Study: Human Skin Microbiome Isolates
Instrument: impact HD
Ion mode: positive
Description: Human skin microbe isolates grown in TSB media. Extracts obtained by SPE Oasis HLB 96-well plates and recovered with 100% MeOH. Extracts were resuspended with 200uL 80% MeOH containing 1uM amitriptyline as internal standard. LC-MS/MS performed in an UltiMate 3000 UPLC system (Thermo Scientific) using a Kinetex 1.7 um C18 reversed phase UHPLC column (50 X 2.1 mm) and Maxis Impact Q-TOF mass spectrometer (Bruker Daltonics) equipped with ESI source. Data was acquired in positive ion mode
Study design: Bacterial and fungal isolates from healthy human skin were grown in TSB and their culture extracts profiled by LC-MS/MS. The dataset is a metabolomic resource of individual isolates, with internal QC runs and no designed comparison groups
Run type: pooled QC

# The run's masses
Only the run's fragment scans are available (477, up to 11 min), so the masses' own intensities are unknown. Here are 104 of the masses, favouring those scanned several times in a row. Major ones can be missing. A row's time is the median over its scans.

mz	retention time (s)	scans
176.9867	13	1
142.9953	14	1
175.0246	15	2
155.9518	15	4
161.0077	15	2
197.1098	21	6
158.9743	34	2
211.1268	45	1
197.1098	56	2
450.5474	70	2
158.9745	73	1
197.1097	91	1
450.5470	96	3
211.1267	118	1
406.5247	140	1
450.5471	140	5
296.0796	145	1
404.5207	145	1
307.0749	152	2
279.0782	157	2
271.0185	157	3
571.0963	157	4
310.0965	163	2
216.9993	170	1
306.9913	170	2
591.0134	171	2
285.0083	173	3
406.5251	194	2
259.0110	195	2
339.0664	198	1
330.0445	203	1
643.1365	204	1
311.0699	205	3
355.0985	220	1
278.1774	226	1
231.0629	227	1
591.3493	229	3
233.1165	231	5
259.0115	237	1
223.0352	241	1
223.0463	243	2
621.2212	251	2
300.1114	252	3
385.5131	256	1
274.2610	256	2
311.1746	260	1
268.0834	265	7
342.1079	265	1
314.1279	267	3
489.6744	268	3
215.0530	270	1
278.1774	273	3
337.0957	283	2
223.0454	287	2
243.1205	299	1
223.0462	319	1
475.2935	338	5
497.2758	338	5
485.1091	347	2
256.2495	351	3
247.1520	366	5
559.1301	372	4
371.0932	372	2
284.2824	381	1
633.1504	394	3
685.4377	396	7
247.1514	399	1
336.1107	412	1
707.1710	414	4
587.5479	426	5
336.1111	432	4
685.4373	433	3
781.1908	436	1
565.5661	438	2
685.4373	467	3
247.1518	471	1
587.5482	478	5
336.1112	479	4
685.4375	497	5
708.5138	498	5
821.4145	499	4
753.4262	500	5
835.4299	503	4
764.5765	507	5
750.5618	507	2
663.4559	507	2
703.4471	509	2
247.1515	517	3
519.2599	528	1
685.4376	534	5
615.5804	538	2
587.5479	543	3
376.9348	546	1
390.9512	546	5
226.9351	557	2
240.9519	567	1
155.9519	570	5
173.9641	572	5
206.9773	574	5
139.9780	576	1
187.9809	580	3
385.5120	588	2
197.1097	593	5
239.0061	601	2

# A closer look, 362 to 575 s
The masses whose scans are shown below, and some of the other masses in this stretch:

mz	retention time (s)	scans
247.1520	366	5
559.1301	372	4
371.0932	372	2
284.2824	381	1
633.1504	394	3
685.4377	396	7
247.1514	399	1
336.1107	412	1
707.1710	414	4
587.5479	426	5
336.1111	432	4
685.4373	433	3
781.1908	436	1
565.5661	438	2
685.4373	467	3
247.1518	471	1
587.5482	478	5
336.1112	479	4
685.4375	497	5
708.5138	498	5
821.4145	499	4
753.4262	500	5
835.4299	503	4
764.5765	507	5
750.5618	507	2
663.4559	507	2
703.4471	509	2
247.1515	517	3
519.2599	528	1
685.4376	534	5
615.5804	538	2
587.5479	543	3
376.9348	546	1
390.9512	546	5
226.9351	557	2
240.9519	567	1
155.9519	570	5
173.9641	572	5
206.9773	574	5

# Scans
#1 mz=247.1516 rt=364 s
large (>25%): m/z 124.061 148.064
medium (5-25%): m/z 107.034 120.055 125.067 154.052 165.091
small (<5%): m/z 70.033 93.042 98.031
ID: No confident formula. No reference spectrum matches.

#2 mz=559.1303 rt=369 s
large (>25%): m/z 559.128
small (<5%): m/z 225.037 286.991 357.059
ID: Best ion formula, uncertain: C26H25ClN6NaO3S+. A better scan would help confirm this.
Chance of each structure for C26H25ClN6O3S [M+Na]+:
- 0.08 N#CCCN(C1CCCC1)S(=O)(=O)c1ccc(Nc2ncc3c(n2)-c2ccc(Cl)cc2NC(=O)C3)cc1
- 0.03 [C-]#[N+]CCN(C1CCCC1)S(=O)(=O)c1ccc(Nc2ncc3c(n2)-c2ccc(Cl)cc2NC(=O)C3)cc1
- 0.89 none of these
Peak assignments:
- m/z 225.037 C14H9OS+
- m/z 357.059 C22H13O3S+
- m/z 559.128 precursor

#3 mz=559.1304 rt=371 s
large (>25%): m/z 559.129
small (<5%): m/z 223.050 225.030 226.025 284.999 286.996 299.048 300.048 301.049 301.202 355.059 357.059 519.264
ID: Best ion formula, uncertain: C26H25ClN6NaO3S+. A better scan would help confirm this.
Chance of each structure for C26H25ClN6O3S [M+Na]+:
- 0.08 N#CCCN(C1CCCC1)S(=O)(=O)c1ccc(Nc2ncc3c(n2)-c2ccc(Cl)cc2NC(=O)C3)cc1
- 0.03 [C-]#[N+]CCN(C1CCCC1)S(=O)(=O)c1ccc(Nc2ncc3c(n2)-c2ccc(Cl)cc2NC(=O)C3)cc1
- 0.89 none of these
Peak assignments:
- m/z 284.999 C13H6ClN4S+
- m/z 559.129 precursor

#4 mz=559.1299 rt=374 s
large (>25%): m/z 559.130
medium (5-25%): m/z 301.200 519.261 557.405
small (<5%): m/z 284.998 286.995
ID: Best ion formula, uncertain: C26H25ClN6NaO3S+. A better scan would help confirm this.

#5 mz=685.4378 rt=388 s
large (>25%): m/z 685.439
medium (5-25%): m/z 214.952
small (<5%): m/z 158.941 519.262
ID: Best ion formula, uncertain: C42H63NaO4P+. A better scan would help confirm this.

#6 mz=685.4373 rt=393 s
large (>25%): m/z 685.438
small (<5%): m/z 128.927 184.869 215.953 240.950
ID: Best ion formula, uncertain: C42H63NaO4P+. A better scan would help confirm this.

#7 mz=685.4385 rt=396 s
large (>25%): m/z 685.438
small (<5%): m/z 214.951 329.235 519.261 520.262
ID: Best ion formula, uncertain: C42H63NaO4P+. A better scan would help confirm this.

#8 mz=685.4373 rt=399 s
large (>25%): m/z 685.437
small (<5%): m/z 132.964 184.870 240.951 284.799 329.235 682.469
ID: Best ion formula, uncertain: C42H63NaO4P+. A better scan would help confirm this.

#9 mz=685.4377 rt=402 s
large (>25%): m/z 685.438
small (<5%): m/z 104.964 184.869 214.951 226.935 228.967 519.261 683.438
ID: Best ion formula, uncertain: C42H63NaO4P+. A better scan would help confirm this.

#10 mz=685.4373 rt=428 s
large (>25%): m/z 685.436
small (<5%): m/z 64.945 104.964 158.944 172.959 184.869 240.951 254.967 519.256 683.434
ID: The ion is C42H63NaO4P+. Another ion of the same compound would help confirm this.

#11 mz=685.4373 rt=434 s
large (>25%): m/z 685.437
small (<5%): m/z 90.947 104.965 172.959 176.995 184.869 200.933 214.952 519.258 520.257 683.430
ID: Best ion formula, uncertain: C37H67O7P2+. A better scan would help confirm this.

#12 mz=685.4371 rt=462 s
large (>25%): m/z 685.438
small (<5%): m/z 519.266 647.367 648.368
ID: Best ion formula, uncertain: C42H63NaO4P+. Another ion of the same compound would help confirm this.

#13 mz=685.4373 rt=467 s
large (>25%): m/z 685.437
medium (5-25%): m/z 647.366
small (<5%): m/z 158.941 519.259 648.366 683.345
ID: Best ion formula, uncertain: C42H63NaO4P+. Another ion of the same compound would help confirm this.

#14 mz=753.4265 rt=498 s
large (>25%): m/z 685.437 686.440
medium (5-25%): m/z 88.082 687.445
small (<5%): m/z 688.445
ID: Tentative formulas, best first: C40H67O9P2+, score 0.11. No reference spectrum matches.

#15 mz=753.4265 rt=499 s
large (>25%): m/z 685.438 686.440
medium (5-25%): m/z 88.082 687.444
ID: Tentative formulas, best first: C40H67O9P2+, score 0.14. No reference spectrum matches.

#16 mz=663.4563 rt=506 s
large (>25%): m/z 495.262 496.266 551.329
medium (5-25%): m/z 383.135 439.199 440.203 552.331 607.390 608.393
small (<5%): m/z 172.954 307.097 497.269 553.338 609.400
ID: The ion is C42H64O4P+. A better scan would help confirm this.

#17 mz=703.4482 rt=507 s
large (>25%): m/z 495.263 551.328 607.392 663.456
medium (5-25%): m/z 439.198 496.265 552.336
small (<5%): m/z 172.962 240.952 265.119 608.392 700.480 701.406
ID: Best ion formula, uncertain: C42H65NaO5P+.
Peak assignments:
- m/z 495.263 C28H41NaO4P+
- m/z 551.328 C34H48O4P+
- m/z 607.392 C38H56O4P+ (loss of C4H9NaO)

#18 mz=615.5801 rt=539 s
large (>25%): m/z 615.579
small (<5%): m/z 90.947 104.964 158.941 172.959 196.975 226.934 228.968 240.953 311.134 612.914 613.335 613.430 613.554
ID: Likely inorganic or metal-containing ion.

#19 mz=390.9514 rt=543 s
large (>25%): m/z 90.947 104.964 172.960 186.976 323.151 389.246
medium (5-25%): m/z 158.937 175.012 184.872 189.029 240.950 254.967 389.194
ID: Likely inorganic or metal-containing ion.

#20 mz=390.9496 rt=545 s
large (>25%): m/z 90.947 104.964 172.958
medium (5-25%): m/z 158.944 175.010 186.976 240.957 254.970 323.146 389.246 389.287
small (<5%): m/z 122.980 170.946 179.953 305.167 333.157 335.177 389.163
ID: Likely inorganic or metal-containing ion.

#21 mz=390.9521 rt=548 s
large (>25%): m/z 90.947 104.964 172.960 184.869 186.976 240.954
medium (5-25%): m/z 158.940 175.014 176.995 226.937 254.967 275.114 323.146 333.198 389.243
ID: Likely inorganic or metal-containing ion.

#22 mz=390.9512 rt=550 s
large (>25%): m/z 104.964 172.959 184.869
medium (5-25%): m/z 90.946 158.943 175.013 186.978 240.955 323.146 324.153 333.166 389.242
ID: Likely inorganic or metal-containing ion.

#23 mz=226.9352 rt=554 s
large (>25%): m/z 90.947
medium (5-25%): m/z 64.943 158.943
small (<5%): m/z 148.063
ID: Best ion formula, uncertain: C5HNaO7P+. May be an in-source fragment. Some main peaks are unassigned, so the spectrum may be mixed.

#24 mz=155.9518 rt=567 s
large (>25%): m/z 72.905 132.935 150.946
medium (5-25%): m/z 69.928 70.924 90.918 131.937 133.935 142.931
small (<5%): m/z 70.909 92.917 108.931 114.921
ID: Likely inorganic or metal-containing ion.

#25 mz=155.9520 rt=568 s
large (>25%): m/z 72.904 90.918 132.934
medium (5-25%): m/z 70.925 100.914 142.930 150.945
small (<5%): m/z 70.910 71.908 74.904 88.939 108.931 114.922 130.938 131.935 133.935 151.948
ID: Likely inorganic or metal-containing ion.

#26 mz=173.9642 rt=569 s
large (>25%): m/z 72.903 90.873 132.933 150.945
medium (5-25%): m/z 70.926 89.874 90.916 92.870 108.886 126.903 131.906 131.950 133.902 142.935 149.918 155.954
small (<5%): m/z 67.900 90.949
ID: Likely inorganic or metal-containing ion.

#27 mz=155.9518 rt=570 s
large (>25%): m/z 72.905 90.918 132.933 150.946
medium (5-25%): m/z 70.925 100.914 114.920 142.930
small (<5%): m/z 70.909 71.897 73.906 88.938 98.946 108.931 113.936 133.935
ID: Likely inorganic or metal-containing ion.

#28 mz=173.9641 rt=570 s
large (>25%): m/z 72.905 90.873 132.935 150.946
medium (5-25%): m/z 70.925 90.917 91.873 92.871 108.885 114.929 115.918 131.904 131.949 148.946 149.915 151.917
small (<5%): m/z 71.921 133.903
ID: Likely inorganic or metal-containing ion.

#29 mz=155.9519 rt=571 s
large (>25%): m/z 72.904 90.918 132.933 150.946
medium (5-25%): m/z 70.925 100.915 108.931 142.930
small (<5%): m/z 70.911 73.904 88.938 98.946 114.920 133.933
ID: Likely inorganic or metal-containing ion.

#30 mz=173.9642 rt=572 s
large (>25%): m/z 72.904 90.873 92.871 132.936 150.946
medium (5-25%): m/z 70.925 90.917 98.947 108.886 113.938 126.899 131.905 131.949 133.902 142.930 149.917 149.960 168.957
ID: Likely inorganic or metal-containing ion.

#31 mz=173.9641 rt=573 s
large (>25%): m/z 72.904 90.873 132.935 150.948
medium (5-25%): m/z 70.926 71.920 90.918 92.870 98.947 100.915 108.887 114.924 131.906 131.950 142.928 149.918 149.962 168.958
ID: Likely inorganic or metal-containing ion.

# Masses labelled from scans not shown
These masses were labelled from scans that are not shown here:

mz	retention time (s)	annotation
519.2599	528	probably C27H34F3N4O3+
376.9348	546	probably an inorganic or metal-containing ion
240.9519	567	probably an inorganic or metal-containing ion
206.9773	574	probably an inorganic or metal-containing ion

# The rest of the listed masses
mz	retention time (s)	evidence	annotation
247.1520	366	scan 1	unlabelled
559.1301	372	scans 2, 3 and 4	tentatively C26H25ClN6NaO3S+
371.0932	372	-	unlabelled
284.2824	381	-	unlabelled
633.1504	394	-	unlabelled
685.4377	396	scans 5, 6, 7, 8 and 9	tentatively C42H63NaO4P+
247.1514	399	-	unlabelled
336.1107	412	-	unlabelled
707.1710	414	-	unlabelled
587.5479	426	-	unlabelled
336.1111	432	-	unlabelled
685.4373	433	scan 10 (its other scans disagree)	probably C42H63NaO4P+
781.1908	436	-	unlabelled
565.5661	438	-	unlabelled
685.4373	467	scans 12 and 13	tentatively C42H63NaO4P+
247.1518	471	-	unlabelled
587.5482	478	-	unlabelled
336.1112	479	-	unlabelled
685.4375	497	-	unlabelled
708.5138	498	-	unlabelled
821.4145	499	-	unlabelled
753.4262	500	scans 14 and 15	unlabelled
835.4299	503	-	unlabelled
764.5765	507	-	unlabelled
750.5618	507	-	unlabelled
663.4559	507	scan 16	probably C42H64O4P+
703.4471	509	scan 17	tentatively C42H65NaO5P+
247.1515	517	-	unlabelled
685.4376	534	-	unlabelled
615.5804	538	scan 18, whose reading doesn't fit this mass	unlabelled
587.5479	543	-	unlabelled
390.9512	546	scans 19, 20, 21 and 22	probably an inorganic or metal-containing ion
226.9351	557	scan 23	tentatively C5HNaO7P+ (the spectrum may be mixed)
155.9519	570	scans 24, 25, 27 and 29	probably an inorganic or metal-containing ion
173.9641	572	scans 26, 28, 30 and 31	probably an inorganic or metal-containing ion